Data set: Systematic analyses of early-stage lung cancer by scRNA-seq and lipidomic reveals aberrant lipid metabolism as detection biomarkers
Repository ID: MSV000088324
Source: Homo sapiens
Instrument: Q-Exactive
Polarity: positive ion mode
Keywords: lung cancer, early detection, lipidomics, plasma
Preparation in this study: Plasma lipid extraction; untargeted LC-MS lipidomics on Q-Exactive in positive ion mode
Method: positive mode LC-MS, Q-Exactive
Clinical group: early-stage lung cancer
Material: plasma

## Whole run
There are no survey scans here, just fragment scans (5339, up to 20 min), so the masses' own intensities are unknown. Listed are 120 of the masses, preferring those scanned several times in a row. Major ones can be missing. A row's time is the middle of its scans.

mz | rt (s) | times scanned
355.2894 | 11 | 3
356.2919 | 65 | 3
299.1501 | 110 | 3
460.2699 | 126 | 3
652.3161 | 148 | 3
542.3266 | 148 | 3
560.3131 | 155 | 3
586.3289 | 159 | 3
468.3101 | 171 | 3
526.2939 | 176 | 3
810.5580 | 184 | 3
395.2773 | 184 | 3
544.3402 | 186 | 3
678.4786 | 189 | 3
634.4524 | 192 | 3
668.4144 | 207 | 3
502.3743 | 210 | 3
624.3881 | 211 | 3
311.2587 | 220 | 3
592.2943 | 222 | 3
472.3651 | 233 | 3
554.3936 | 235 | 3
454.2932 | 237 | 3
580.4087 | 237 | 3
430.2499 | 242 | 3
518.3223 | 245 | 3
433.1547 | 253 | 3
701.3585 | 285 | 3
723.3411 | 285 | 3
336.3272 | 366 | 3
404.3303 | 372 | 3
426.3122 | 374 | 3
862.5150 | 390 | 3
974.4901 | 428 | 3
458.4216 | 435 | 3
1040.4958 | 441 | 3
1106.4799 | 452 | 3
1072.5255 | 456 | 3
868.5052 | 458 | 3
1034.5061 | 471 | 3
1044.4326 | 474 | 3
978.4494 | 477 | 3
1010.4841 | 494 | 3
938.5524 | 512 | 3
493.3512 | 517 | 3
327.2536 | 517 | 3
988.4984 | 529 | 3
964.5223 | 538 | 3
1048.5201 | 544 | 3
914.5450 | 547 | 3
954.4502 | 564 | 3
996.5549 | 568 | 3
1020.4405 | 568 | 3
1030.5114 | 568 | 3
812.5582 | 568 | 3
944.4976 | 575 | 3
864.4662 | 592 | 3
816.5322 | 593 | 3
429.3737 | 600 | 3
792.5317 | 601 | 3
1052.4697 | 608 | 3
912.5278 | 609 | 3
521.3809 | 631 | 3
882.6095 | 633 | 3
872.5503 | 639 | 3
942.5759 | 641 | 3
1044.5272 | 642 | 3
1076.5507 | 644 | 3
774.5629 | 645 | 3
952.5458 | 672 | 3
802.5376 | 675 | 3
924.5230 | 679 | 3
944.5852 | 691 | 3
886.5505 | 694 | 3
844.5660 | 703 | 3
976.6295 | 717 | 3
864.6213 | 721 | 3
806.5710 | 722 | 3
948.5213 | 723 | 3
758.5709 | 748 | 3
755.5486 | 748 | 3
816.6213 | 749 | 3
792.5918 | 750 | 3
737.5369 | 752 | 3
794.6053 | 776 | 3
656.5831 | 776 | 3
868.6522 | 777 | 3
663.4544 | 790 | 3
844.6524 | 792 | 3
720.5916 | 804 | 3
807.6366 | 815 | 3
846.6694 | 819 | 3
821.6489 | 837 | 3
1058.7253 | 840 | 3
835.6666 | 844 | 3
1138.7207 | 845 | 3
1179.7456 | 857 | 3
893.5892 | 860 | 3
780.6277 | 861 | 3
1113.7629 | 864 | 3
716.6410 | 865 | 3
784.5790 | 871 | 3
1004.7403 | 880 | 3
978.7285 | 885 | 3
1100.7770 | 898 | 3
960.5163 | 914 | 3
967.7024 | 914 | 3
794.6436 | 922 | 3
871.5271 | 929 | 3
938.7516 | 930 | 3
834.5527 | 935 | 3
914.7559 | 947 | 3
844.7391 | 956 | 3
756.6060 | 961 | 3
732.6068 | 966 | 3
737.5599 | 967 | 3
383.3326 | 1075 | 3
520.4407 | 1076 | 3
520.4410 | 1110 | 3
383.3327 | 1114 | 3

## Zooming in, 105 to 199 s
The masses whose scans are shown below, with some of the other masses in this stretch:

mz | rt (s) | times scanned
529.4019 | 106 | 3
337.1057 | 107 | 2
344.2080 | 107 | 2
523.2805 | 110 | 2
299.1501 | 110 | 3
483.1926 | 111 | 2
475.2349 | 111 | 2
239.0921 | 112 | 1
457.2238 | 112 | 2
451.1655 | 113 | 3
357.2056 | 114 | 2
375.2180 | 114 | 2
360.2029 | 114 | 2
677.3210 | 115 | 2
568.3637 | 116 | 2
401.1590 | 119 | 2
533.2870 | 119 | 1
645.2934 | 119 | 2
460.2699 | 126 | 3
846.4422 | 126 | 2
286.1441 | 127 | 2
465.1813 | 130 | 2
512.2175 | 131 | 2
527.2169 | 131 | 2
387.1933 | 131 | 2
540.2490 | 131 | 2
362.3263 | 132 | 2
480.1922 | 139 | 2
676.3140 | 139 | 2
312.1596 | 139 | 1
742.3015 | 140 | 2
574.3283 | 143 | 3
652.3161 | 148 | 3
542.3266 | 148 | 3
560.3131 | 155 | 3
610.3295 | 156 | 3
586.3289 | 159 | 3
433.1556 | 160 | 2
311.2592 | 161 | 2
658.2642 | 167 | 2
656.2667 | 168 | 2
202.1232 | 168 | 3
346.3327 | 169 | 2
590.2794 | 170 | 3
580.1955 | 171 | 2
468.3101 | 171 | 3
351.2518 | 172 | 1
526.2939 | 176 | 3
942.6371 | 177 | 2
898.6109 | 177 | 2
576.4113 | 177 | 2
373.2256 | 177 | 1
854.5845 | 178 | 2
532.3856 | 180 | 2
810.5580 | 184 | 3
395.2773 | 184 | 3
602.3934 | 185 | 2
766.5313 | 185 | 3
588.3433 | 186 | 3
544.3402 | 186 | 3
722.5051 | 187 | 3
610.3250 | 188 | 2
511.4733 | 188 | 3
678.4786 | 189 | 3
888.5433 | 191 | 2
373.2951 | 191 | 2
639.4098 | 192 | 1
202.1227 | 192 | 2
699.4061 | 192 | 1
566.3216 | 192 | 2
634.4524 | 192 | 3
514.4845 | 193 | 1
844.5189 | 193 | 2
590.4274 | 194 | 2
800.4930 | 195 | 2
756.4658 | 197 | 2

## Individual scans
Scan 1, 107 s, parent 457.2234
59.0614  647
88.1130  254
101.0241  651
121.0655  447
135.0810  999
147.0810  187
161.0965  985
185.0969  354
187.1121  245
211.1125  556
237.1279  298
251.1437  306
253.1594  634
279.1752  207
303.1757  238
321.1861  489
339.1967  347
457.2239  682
The ion is C26H33O7+. Class: Steroids and steroid derivatives.
Fragment ions:
  457.2239 = precursor
  339.1967 = C22H27O3+
  321.1861 = C22H25O2+
  303.1757 = C22H23O+
  279.1752 = C20H23O+
  253.1594 = C18H21O+
  251.1437 = C18H19O+
  237.1279 = C17H17O+
  211.1125 = C15H15O+
  187.1121 = C13H15O+
  185.0969 = C13H13O+
  161.0965 = C11H13O+
  147.0810 = C10H11O+
  135.0810 = C9H11O+
  121.0655 = C8H9O+
  101.0241 = C4H5O3+

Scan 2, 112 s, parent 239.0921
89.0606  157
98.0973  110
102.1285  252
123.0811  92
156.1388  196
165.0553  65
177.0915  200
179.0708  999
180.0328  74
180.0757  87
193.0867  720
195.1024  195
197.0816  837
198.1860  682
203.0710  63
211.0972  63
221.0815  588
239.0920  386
C12H15O5+; most likely C12H14O5 as [M+H]+. No structure assigned.
Fragment ions:
  239.0920 = precursor
  221.0815 = C12H13O4+
  211.0972 = C11H15O4+
  203.0710 = C12H11O3+
  197.0816 = C10H13O4+
  195.1024 = C11H15O3+
  193.0867 = C11H13O3+
  179.0708 = C10H11O3+
  177.0915 = C11H13O2+
  165.0553 = C9H9O3+
  123.0811 = C8H11O+
  89.0606 = C4H9O2+

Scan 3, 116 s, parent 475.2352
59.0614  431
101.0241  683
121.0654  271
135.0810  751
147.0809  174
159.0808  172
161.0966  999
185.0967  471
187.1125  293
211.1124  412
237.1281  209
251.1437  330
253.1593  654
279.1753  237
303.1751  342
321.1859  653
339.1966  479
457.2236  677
Neutral formula C26H34O8 ([M+H]+); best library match Methylprednisolone hemisuccinate, SMILES CC1CC2C(C(O)CC3(C)C2CCC3(O)C(=O)COC(=O)CCC(=O)O)C2(C)C=CC(=O)C=C12. Ambiguous: CC1=C2CC(=O)C=CC2(C)C2C(O)CC3(C)C(CCC3(O)C(=O)COC(=O)CCC(=O)O)C2C1 fits too.
Fragment ions:
  457.2236 = C26H33O7+
  339.1966 = C22H27O3+
  321.1859 = C22H25O2+
  279.1753 = C20H23O+
  253.1593 = C18H21O+
  251.1437 = C18H19O+
  237.1281 = C17H17O+
  211.1124 = C15H15O+
  187.1125 = C13H15O+
  185.0967 = C13H13O+
  161.0966 = C11H13O+
  159.0808 = C11H11O+
  147.0809 = C10H11O+
  135.0810 = C9H11O+
  121.0654 = C8H9O+
  101.0241 = C4H5O3+

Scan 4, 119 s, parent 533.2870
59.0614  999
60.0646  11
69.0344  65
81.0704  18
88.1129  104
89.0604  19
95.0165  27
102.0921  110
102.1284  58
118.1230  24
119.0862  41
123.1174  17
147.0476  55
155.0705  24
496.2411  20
Small ions: 102.1284 C6H16N+, 88.1129 C5H14N+, 59.0614 C2H7N2+. No confident formula. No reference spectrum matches.

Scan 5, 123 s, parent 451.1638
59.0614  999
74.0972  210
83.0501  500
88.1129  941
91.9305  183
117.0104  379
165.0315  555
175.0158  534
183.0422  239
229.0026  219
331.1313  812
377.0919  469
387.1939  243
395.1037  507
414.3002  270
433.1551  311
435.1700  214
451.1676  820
Mass differences fit H2O to 433.1551, C4H8 to 395.1037. Small ions: 88.1129 C5H14N+, 74.0972 C4H12N+, 59.0614 C2H7N2+. Ranked ion formulas (unconfirmed): C21H28N2O7P+ 0.27. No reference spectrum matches.

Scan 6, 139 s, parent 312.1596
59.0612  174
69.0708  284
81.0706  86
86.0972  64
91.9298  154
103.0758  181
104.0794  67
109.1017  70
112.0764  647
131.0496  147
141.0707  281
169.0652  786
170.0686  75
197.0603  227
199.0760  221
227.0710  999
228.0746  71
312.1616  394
[M+H]+ of C19H21NO3; best candidate, uncertain: Piperettine, O=C(C=CC=CC=Cc1ccc2c(c1)OCO2)N1CCCCC1. Class: Benzodioxoles.
Fragment ions:
  312.1616 = precursor
  227.0710 = C14H11O3+
  199.0760 = C13H11O2+
  197.0603 = C13H9O2+
  169.0652 = C12H9O+
  141.0707 = C11H9+
  131.0496 = C9H7O+
  112.0764 = C6H10NO+
  109.1017 = C8H13+
  103.0758 = C5H11O2+
  86.0972 = C5H12N+
  81.0706 = C6H9+
  69.0708 = C5H9+
Chance of each structure for C19H21NO3 [M+H]+:
  Piperettine, O=C(C=CC=CC=Cc1ccc2c(c1)OCO2)N1CCCCC1, p=0.70
  not listed, p=0.30

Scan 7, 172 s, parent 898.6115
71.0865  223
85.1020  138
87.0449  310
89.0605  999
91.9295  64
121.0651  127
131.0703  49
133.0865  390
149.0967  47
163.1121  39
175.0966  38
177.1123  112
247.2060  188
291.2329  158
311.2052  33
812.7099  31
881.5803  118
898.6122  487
Tentatively CCCCCCCCCc1ccc(OCCOCCOCCOCCOCCOCCOCCOCCOCCOCCOCCOCCOCCOCCOCCO)cc1 or a related isomer (C45H84O16, [M+NH4]+). Class: Phenol ethers.
Fragment ions:
  898.6122 = precursor
  291.2329 = C19H31O2+
  247.2060 = C17H27O+
  177.1123 = C8H17O4+
  149.0967 = C10H13O+
  133.0865 = C6H13O3+
  131.0703 = C6H11O3+
  121.0651 = C8H9O+
  89.0605 = C4H9O2+
  87.0449 = C4H7O2+
  85.1020 = C6H13+
  71.0865 = C5H11+
Chance of each structure for C45H84O16 [M+NH4]+:
  CCCCCCCCCc1ccc(OCCOCCOCCOCCOCCOCCOCCOCCOCCOCCOCCOCCOCCOCCOCCO)cc1, p=0.38
  CCCCCCCCCc1ccccc1OCCOCCOCCOCCOCCOCCOCCOCCOCCOCCOCCOCCOCCOCCOCCO, p=0.06
  CCC(C)CCC(CC)c1ccc(OCCOCCOCCOCCOCCOCCOCCOCCOCCOCCOCCOCCOCCOCCOCCO)cc1, p=0.04
  CCCCCCC(C)(C)c1ccc(OCCOCCOCCOCCOCCOCCOCCOCCOCCOCCOCCOCCOCCOCCOCCO)cc1, p=0.04
  CCCCCC(C)(CC)c1ccc(OCCOCCOCCOCCOCCOCCOCCOCCOCCOCCOCCOCCOCCOCCOCCO)cc1, p=0.03
  not listed, p=0.45

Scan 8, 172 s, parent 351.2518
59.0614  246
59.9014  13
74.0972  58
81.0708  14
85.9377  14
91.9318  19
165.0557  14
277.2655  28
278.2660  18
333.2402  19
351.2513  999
Ion formula probably C19H36NaO4+. Another ion of the same compound would help confirm this.

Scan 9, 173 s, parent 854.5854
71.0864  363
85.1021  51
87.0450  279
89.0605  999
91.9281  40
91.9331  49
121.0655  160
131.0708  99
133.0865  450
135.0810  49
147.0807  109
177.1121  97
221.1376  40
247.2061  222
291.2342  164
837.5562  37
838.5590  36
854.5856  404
Tentatively CCCCCCCCCc1ccc(OCCOCCOCCOCCOCCOCCOCCOCCOCCOCCOCCOCCOCCOCCO)cc1 or a related isomer (C43H80O15, [M+NH4]+).
Fragment ions:
  854.5856 = precursor
  291.2342 = C19H31O2+
  247.2061 = C17H27O+
  177.1121 = C8H17O4+
  147.0807 = C10H11O+
  135.0810 = C9H11O+
  133.0865 = C6H13O3+
  131.0708 = C6H11O3+
  121.0655 = C8H9O+
  89.0605 = C4H9O2+
  87.0450 = C4H7O2+
  85.1021 = C6H13+
  71.0864 = C5H11+
Chance of each structure for C43H80O15 [M+NH4]+:
  CCCCCCCCCc1ccc(OCCOCCOCCOCCOCCOCCOCCOCCOCCOCCOCCOCCOCCOCCO)cc1, p=0.33
  CCC(C)CCC(CC)c1ccc(OCCOCCOCCOCCOCCOCCOCCOCCOCCOCCOCCOCCOCCOCCO)cc1, p=0.06
  CCCCCCC(C)(C)c1ccc(OCCOCCOCCOCCOCCOCCOCCOCCOCCOCCOCCOCCOCCOCCO)cc1, p=0.04
  not listed, p=0.57

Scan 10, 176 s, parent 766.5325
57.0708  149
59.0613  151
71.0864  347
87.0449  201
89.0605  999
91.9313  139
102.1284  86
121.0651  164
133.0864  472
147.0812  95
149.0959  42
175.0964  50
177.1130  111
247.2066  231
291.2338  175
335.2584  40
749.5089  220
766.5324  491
Tentatively CCCCCCCCCc1ccc(OCCOCCOCCOCCOCCOCCOCCOCCOCCOCCOCCOCCO)cc1 or a related isomer (C39H72O13, [M+NH4]+). Class: Phenol ethers.
Fragment ions:
  766.5324 = precursor
  749.5089 = C39H73O13+
  291.2338 = C19H31O2+
  247.2066 = C17H27O+
  177.1130 = C8H17O4+
  175.0964 = C8H15O4+
  149.0959 = C10H13O+
  147.0812 = C10H11O+
  133.0864 = C6H13O3+
  121.0651 = C8H9O+
  89.0605 = C4H9O2+
  87.0449 = C4H7O2+
  71.0864 = C5H11+
  57.0708 = C4H9+
Chance of each structure for C39H72O13 [M+NH4]+:
  CCCCCCCCCc1ccc(OCCOCCOCCOCCOCCOCCOCCOCCOCCOCCOCCOCCO)cc1, p=0.34
  CCCCCCC(C)(C)c1ccc(OCCOCCOCCOCCOCCOCCOCCOCCOCCOCCOCCOCCO)cc1, p=0.10
  CCC(C)CCC(CC)c1ccc(OCCOCCOCCOCCOCCOCCOCCOCCOCCOCCOCCOCCO)cc1, p=0.06
  CCCCC(CCCC)c1ccc(OCCOCCOCCOCCOCCOCCOCCOCCOCCOCCOCCOCCO)cc1, p=0.03
  not listed, p=0.47

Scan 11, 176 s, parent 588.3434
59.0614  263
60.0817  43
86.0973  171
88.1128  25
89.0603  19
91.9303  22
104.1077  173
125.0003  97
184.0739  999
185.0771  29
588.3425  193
Small ions: 104.1077 C5H14NO+, 86.0973 C5H12N+, 59.0614 C2H7N2+. No confident formula. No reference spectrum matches.

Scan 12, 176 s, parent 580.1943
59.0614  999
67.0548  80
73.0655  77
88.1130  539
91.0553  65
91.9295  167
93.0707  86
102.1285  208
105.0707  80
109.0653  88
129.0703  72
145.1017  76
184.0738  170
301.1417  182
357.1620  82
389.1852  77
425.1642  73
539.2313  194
Small ions: 145.1017 C11H13+, 129.0703 C10H9+, 105.0707 C8H9+, 102.1285 C6H16N+, 93.0707 C7H9+, 91.0553 C7H7+, 88.1130 C5H14N+, 67.0548 C5H7+, 59.0614 C2H7N2+. No confident formula. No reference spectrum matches.

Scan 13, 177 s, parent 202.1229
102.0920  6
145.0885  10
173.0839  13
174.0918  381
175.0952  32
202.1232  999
[M+H]+ of C13H15NO; best candidate, uncertain: 6-ethoxy-2,4-dimethylquinoline, CCOc1ccc2nc(C)cc(C)c2c1. Class: Quinolines and derivatives.
Fragment ions:
  202.1232 = precursor
  174.0918 = C11H12NO+
Chance of each structure for C13H15NO [M+H]+:
  6-ethoxy-2,4-dimethylquinoline, CCOc1ccc2nc(C)cc(C)c2c1, p=0.67
  not listed, p=0.33

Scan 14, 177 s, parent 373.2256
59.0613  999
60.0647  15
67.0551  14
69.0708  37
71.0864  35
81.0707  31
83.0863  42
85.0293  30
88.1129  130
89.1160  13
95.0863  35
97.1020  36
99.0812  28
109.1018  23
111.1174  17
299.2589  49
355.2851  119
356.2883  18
The ion is C18H34N2O4P+. Another ion of the same compound would help confirm this.
Fragment ions:
  88.1129 = C5H14N+
  83.0863 = C6H11+
  59.0613 = C2H7N2+

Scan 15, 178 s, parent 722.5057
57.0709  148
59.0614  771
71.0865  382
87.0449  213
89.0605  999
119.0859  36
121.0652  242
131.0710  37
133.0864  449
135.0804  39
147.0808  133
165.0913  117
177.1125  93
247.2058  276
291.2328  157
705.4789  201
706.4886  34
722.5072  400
Tentatively CCCCCCCCCc1ccc(OCCOCCOCCOCCOCCOCCOCCOCCOCCOCCOCCO)cc1 or a related isomer (C37H68O12, [M+NH4]+). Class: Phenol ethers.
Fragment ions:
  722.5072 = precursor
  705.4789 = C37H69O12+
  291.2328 = C19H31O2+
  247.2058 = C17H27O+
  177.1125 = C8H17O4+
  165.0913 = C10H13O2+
  147.0808 = C10H11O+
  133.0864 = C6H13O3+
  121.0652 = C8H9O+
  89.0605 = C4H9O2+
  87.0449 = C4H7O2+
  71.0865 = C5H11+
  57.0709 = C4H9+
Chance of each structure for C37H68O12 [M+NH4]+:
  CCCCCCCCCc1ccc(OCCOCCOCCOCCOCCOCCOCCOCCOCCOCCOCCO)cc1, p=0.35
  CCCCCCC(C)(C)c1ccc(OCCOCCOCCOCCOCCOCCOCCOCCOCCOCCOCCO)cc1, p=0.11
  CCC(C)CCC(CC)c1ccc(OCCOCCOCCOCCOCCOCCOCCOCCOCCOCCOCCO)cc1, p=0.07
  not listed, p=0.47

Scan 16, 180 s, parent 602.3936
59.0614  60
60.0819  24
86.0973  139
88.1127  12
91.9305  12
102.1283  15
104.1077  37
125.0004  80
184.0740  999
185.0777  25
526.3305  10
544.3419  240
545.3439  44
Small ions: 86.0973 C5H12N+, 59.0614 C2H7N2+. No confident formula. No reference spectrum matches.

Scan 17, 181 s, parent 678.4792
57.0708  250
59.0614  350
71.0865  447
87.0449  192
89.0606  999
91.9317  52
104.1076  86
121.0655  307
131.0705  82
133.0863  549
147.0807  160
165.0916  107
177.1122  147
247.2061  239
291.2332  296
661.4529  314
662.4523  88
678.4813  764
C35H68NO11+; most likely C35H64O11 as [M+NH4]+. No structure assigned.
Fragment ions:
  678.4813 = precursor
  662.4523 = C34H64NO11+
  661.4529 = C35H65O11+
  291.2332 = C19H31O2+
  247.2061 = C17H27O+
  177.1122 = C8H17O4+
  165.0916 = C10H13O2+
  147.0807 = C10H11O+
  133.0863 = C6H13O3+
  131.0705 = C6H11O3+
  121.0655 = C8H9O+
  89.0606 = C4H9O2+
  87.0449 = C4H7O2+
  71.0865 = C5H11+
  57.0708 = C4H9+
Chance of each structure for C35H64O11 [M+NH4]+:
  CCCCCCCCCc1ccc(OCCOCCOCCOCCOCCOCCOCCOCCOCCOCCO)cc1, p=0.29
  CCCCCCC(C)(C)c1ccc(OCCOCCOCCOCCOCCOCCOCCOCCOCCOCCO)cc1, p=0.14
  CC(C)C(C)CC(C)(C)c1ccc(OCCOCCOCCOCCOCCOCCOCCOCCOCCOCCO)cc1, p=0.06
  CC(C)CCCCCCc1ccc(OCCOCCOCCOCCOCCOCCOCCOCCOCCOCCO)cc1, p=0.03
  not listed, p=0.48

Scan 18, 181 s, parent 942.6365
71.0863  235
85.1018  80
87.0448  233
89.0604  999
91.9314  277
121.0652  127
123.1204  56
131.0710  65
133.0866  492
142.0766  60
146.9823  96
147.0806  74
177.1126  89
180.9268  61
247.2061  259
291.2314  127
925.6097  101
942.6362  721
Tentatively CCCCCCCCCc1ccc(OCCOCCOCCOCCOCCOCCOCCOCCOCCOCCOCCOCCOCCOCCOCCOCCO)cc1 or a related isomer (C47H88O17, [M+NH4]+).
Fragment ions:
  942.6362 = precursor
  925.6097 = C47H89O17+
  247.2061 = C17H27O+
  177.1126 = C8H17O4+
  147.0806 = C10H11O+
  133.0866 = C6H13O3+
  131.0710 = C6H11O3+
  121.0652 = C8H9O+
  89.0604 = C4H9O2+
  87.0448 = C4H7O2+
  85.1018 = C6H13+
  71.0863 = C5H11+
Chance of each structure for C47H88O17 [M+NH4]+:
  CCCCCCCCCc1ccc(OCCOCCOCCOCCOCCOCCOCCOCCOCCOCCOCCOCCOCCOCCOCCOCCO)cc1, p=0.37
  CCCCCCC(C)(C)c1ccc(OCCOCCOCCOCCOCCOCCOCCOCCOCCOCCOCCOCCOCCOCCOCCOCCO)cc1, p=0.07
  CCCCCC(C)(CC)c1ccc(OCCOCCOCCOCCOCCOCCOCCOCCOCCOCCOCCOCCOCCOCCOCCOCCO)cc1, p=0.06
  CCCC(C)(CC(C)C)c1ccc(OCCOCCOCCOCCOCCOCCOCCOCCOCCOCCOCCOCCOCCOCCOCCOCCO)cc1, p=0.06
  not listed, p=0.44

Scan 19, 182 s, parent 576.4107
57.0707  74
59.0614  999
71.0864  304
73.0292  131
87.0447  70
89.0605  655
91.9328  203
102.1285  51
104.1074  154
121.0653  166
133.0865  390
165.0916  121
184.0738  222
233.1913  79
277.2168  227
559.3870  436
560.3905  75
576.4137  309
The ion is C30H58NO9+.
Fragment ions:
  576.4137 = precursor
  559.3870 = C30H55O9+
  277.2168 = C18H29O2+
  233.1913 = C16H25O+
  165.0916 = C10H13O2+
  133.0865 = C6H13O3+
  121.0653 = C8H9O+
  89.0605 = C4H9O2+
  87.0447 = C4H7O2+
  73.0292 = C3H5O2+
  71.0864 = C5H11+
  57.0707 = C4H9+

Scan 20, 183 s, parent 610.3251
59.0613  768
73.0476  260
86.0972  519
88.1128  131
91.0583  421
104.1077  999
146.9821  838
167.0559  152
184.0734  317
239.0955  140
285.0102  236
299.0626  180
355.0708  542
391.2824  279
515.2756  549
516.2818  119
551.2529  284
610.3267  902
Mass differences fit C3H9N to 551.2529. Small ions: 104.1077 C5H14NO+, 88.1128 C5H14N+, 86.0972 C5H12N+, 59.0613 C2H7N2+. No confident formula. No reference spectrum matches.

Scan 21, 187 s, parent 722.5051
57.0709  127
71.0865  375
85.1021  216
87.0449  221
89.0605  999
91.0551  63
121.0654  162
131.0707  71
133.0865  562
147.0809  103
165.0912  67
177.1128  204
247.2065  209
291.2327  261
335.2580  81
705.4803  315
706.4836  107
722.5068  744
Tentatively CCCCCCCCCc1ccc(OCCOCCOCCOCCOCCOCCOCCOCCOCCOCCOCCO)cc1 or a related isomer (C37H68O12, [M+NH4]+). Class: Phenol ethers.
Fragment ions:
  722.5068 = precursor
  705.4803 = C37H69O12+
  335.2580 = C21H35O3+
  291.2327 = C19H31O2+
  247.2065 = C17H27O+
  177.1128 = C8H17O4+
  165.0912 = C10H13O2+
  147.0809 = C10H11O+
  133.0865 = C6H13O3+
  131.0707 = C6H11O3+
  121.0654 = C8H9O+
  91.0551 = C7H7+
  89.0605 = C4H9O2+
  87.0449 = C4H7O2+
  85.1021 = C6H13+
  71.0865 = C5H11+
  57.0709 = C4H9+
Chance of each structure for C37H68O12 [M+NH4]+:
  CCCCCCCCCc1ccc(OCCOCCOCCOCCOCCOCCOCCOCCOCCOCCOCCO)cc1, p=0.37
  CCCCCCC(C)(C)c1ccc(OCCOCCOCCOCCOCCOCCOCCOCCOCCOCCOCCO)cc1, p=0.11
  CCC(C)CCC(CC)c1ccc(OCCOCCOCCOCCOCCOCCOCCOCCOCCOCCOCCO)cc1, p=0.06
  not listed, p=0.46

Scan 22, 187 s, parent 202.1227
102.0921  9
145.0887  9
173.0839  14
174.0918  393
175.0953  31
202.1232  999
[M+H]+ of C13H15NO; best candidate, uncertain: 6-ethoxy-2,4-dimethylquinoline, CCOc1ccc2nc(C)cc(C)c2c1. Class: Quinolines and derivatives.
Fragment ions:
  202.1232 = precursor
  174.0918 = C11H12NO+
Chance of each structure for C13H15NO [M+H]+:
  6-ethoxy-2,4-dimethylquinoline, CCOc1ccc2nc(C)cc(C)c2c1, p=0.67
  not listed, p=0.33

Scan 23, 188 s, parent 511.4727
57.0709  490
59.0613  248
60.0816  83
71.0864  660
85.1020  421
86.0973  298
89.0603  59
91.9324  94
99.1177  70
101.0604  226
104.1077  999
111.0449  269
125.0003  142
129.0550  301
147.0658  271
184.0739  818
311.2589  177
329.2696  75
Small ions: 104.1077 C5H14NO+, 99.1177 C7H15+, 89.0603 C4H9O2+, 86.0973 C5H12N+, 85.1020 C6H13+, 71.0864 C5H11+, 60.0816 C3H10N+, 59.0613 C2H7N2+, 57.0709 C4H9+. No confident formula. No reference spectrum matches.

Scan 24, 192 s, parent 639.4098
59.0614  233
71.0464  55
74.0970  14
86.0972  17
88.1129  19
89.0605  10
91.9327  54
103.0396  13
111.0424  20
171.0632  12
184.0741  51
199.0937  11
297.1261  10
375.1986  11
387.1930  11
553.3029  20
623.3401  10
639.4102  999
Ion formula probably C33H60NaO10+. Another ion of the same compound would help confirm this.

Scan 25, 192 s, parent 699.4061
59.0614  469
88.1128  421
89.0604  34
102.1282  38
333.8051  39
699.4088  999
Elutes with scan 17, and together they fit one molecule, C35H64O11, as [M+NH4]+ there and [M+K]+ here. The ion is then C35H64KO11+.

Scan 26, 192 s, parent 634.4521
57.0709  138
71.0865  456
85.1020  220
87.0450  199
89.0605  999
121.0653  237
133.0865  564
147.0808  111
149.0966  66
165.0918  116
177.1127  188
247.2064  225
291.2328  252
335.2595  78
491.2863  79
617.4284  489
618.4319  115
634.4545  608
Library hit: Nonoxynol-9; C33H60O10; [M+NH4]+; CCCCCCCCCc1ccc(OCCOCCOCCOCCOCCOCCOCCOCCOCCO)cc1. Isomers are not excluded. Belongs to Benzenoids / Phenol ethers.
Fragment ions:
  634.4545 = precursor
  617.4284 = C33H61O10+
  491.2863 = C24H43O10+
  335.2595 = C21H35O3+
  291.2328 = C19H31O2+
  247.2064 = C17H27O+
  177.1127 = C8H17O4+
  165.0918 = C10H13O2+
  149.0966 = C10H13O+
  147.0808 = C10H11O+
  133.0865 = C6H13O3+
  121.0653 = C8H9O+
  89.0605 = C4H9O2+
  87.0450 = C4H7O2+
  85.1020 = C6H13+
  71.0865 = C5H11+
  57.0709 = C4H9+

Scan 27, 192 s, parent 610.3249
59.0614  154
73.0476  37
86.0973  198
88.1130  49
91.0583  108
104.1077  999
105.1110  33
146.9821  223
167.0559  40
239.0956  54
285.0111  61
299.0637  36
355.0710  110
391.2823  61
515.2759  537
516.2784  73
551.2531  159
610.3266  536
Mass differences fit C3H9N to 551.2531. Small ions: 104.1077 C5H14NO+, 86.0973 C5H12N+, 59.0614 C2H7N2+. No confident formula. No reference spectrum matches.

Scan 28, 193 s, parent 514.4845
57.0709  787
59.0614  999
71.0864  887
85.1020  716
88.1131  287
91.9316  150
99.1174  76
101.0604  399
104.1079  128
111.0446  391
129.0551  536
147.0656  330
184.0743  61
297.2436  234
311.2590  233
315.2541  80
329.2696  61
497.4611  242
The ion is C31H64NO4+. Class: Fatty Acyls.
Fragment ions:
  497.4611 = C31H61O4+
  329.2696 = C19H37O4+
  315.2541 = C18H35O4+
  147.0656 = C6H11O4+
  129.0551 = C6H9O3+
  111.0446 = C6H7O2+
  101.0604 = C5H9O2+
  99.1174 = C7H15+
  85.1020 = C6H13+
  71.0864 = C5H11+
  57.0709 = C4H9+

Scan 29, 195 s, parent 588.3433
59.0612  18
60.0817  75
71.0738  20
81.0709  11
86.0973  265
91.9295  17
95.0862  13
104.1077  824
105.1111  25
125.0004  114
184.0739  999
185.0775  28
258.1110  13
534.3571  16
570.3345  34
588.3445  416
Small ions: 104.1077 C5H14NO+, 86.0973 C5H12N+, 60.0817 C3H10N+. No confident formula. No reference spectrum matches.

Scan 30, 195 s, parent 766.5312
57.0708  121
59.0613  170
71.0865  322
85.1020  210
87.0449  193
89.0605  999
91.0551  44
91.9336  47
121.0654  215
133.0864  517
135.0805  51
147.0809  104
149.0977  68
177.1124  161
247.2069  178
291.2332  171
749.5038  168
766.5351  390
Tentatively CCCCCCCCCc1ccc(OCCOCCOCCOCCOCCOCCOCCOCCOCCOCCOCCOCCO)cc1 or a related isomer (C39H72O13, [M+NH4]+). Class: Phenol ethers.
Fragment ions:
  766.5351 = precursor
  291.2332 = C19H31O2+
  247.2069 = C17H27O+
  177.1124 = C8H17O4+
  149.0977 = C10H13O+
  147.0809 = C10H11O+
  135.0805 = C9H11O+
  133.0864 = C6H13O3+
  121.0654 = C8H9O+
  91.0551 = C7H7+
  89.0605 = C4H9O2+
  87.0449 = C4H7O2+
  85.1020 = C6H13+
  71.0865 = C5H11+
  57.0708 = C4H9+
Chance of each structure for C39H72O13 [M+NH4]+:
  CCCCCCCCCc1ccc(OCCOCCOCCOCCOCCOCCOCCOCCOCCOCCOCCOCCO)cc1, p=0.34
  CCCCCCC(C)(C)c1ccc(OCCOCCOCCOCCOCCOCCOCCOCCOCCOCCOCCOCCO)cc1, p=0.10
  CCC(C)CCC(CC)c1ccc(OCCOCCOCCOCCOCCOCCOCCOCCOCCOCCOCCOCCO)cc1, p=0.06
  CCCCC(CCCC)c1ccc(OCCOCCOCCOCCOCCOCCOCCOCCOCCOCCOCCOCCO)cc1, p=0.03
  not listed, p=0.47

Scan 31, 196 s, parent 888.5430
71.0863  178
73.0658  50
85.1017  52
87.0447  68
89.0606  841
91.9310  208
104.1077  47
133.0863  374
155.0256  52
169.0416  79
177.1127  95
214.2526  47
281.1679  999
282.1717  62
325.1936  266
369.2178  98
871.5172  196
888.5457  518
Mass differences fit NH3 to 871.5172. Small ions: 89.0606 C4H9O2+, 87.0447 C4H7O2+, 85.1017 C6H13+, 71.0863 C5H11+. No confident formula. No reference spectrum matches.

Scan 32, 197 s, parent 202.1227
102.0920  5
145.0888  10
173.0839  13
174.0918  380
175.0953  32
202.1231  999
[M+H]+ of C13H15NO; best candidate, uncertain: 6-ethoxy-2,4-dimethylquinoline, CCOc1ccc2nc(C)cc(C)c2c1. Class: Quinolines and derivatives.
Fragment ions:
  202.1231 = precursor
  174.0918 = C11H12NO+
Chance of each structure for C13H15NO [M+H]+:
  6-ethoxy-2,4-dimethylquinoline, CCOc1ccc2nc(C)cc(C)c2c1, p=0.67
  not listed, p=0.33

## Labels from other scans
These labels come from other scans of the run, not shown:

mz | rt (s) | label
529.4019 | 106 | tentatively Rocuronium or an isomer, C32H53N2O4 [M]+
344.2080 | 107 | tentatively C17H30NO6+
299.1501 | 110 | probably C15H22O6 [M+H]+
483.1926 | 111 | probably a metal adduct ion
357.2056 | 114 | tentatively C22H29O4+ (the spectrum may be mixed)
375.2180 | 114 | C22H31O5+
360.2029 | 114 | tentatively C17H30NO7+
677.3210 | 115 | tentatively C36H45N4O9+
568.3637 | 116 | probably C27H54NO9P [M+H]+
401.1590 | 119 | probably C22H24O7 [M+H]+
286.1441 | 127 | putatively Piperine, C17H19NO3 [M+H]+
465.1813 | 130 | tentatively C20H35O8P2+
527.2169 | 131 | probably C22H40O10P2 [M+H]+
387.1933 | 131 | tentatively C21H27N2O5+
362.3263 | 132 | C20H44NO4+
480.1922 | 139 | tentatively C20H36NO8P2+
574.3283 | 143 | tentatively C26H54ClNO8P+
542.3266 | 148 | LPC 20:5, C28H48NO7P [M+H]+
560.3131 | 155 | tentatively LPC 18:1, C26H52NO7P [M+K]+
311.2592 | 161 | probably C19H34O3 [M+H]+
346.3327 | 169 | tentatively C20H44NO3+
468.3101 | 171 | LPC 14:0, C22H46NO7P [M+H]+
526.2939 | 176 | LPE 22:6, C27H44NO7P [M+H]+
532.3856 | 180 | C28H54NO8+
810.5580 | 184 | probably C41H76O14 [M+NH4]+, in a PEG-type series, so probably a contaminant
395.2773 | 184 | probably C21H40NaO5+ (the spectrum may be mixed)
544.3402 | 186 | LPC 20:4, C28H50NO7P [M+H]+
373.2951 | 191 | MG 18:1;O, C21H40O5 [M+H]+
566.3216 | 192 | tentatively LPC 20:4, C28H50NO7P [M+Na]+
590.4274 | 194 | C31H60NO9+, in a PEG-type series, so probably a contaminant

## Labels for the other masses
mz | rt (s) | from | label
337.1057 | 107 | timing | probably [M+K]+ of the molecule that gives 299.1501 (C15H22O6)
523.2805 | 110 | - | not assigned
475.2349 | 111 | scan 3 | putatively Methylprednisolone hemisuccinate or an isomer, C26H34O8 [M+H]+
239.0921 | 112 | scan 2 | probably C12H14O5 [M+H]+
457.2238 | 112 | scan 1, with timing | probably [M+H-H2O]+ of the molecule that gives 475.2349 (putatively Methylprednisolone hemisuccinate or an isomer)
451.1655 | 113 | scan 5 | not assigned
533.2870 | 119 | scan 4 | not assigned
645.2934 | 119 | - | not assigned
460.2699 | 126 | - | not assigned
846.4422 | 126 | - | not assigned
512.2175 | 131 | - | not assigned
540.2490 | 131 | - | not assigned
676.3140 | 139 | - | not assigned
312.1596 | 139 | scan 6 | tentatively Piperettine, C19H21NO3 [M+H]+
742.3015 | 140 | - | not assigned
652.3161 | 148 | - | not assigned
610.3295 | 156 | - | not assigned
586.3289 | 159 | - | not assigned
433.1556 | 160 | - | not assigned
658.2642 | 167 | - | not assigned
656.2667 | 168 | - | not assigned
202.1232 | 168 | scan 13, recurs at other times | tentatively 6-ethoxy-2,4-dimethylquinoline, C13H15NO [M+H]+ (perhaps background, or a peak's tail)
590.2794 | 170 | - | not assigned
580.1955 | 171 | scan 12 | not assigned
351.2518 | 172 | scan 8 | tentatively C19H36NaO4+
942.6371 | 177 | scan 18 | tentatively CCCCCCCCCc1ccc(OCCOCCOCCOCCOCCOCCOCCOCCOCCOCCOCCOCCOCCOCCOCCOCCO)cc1 or an isomer, C47H88O17 [M+NH4]+, usually a lab contaminant
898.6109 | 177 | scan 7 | tentatively CCCCCCCCCc1ccc(OCCOCCOCCOCCOCCOCCOCCOCCOCCOCCOCCOCCOCCOCCOCCO)cc1 or an isomer, C45H84O16 [M+NH4]+, usually a lab contaminant
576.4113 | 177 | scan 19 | C30H58NO9+
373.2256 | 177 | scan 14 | probably C18H34N2O4P+
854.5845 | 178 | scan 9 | tentatively CCCCCCCCCc1ccc(OCCOCCOCCOCCOCCOCCOCCOCCOCCOCCOCCOCCOCCOCCO)cc1 or an isomer, C43H80O15 [M+NH4]+, usually a lab contaminant
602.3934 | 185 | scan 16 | not assigned
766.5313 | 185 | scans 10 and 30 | tentatively CCCCCCCCCc1ccc(OCCOCCOCCOCCOCCOCCOCCOCCOCCOCCOCCOCCO)cc1 or an isomer, C39H72O13 [M+NH4]+, usually a lab contaminant
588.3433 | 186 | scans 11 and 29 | not assigned
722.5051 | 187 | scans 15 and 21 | tentatively CCCCCCCCCc1ccc(OCCOCCOCCOCCOCCOCCOCCOCCOCCOCCOCCO)cc1 or an isomer, C37H68O12 [M+NH4]+, usually a lab contaminant
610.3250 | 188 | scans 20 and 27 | not assigned
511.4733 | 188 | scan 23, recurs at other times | not assigned (perhaps background, or a peak's tail)
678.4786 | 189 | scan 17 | probably C35H64O11 [M+NH4]+, in a PEG-type series, so probably a contaminant
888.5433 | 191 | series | likely a PEG-type polymer or detergent, in a series 44.026 Da apart in neutral mass
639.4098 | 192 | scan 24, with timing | probably [M+Na]+ of the molecule that gives 634.4524 (putatively Nonoxynol-9), usually a lab contaminant
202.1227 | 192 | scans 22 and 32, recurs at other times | tentatively 6-ethoxy-2,4-dimethylquinoline, C13H15NO [M+H]+ (perhaps background, or a peak's tail)
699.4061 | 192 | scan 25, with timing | probably [M+K]+ of the molecule that gives 678.4786 (C35H64O11), in a PEG-type series, so probably a contaminant
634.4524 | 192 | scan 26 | putatively Nonoxynol-9, C33H60O10 [M+NH4]+, usually a lab contaminant
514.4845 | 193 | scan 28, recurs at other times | C31H64NO4+ (perhaps background, or a peak's tail)
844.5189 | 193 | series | likely a PEG-type polymer or detergent, in a series 44.026 Da apart in neutral mass
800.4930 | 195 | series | likely a PEG-type polymer or detergent, in a series 44.026 Da apart in neutral mass
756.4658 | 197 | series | likely a PEG-type polymer or detergent, in a series 44.026 Da apart in neutral mass

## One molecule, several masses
- At 110 s, 2 masses probably come from one molecule, C15H22O6: 299.1501 [M+H]+ and 337.1057 [M+K]+.
- At 111 s, 2 masses probably come from one molecule, putatively Methylprednisolone hemisuccinate or an isomer (C26H34O8): 475.2349 [M+H]+ and 457.2238 [M+H-H2O]+.
- At 189 s, 2 masses probably come from one molecule, C35H64O11, in a PEG-type series, so probably a contaminant: 678.4786 [M+NH4]+ and 699.4061 [M+K]+.
- At 192 s, 2 masses probably come from one molecule, putatively Nonoxynol-9 (C33H60O10), usually a lab contaminant: 634.4524 [M+NH4]+ and 639.4098 [M+Na]+.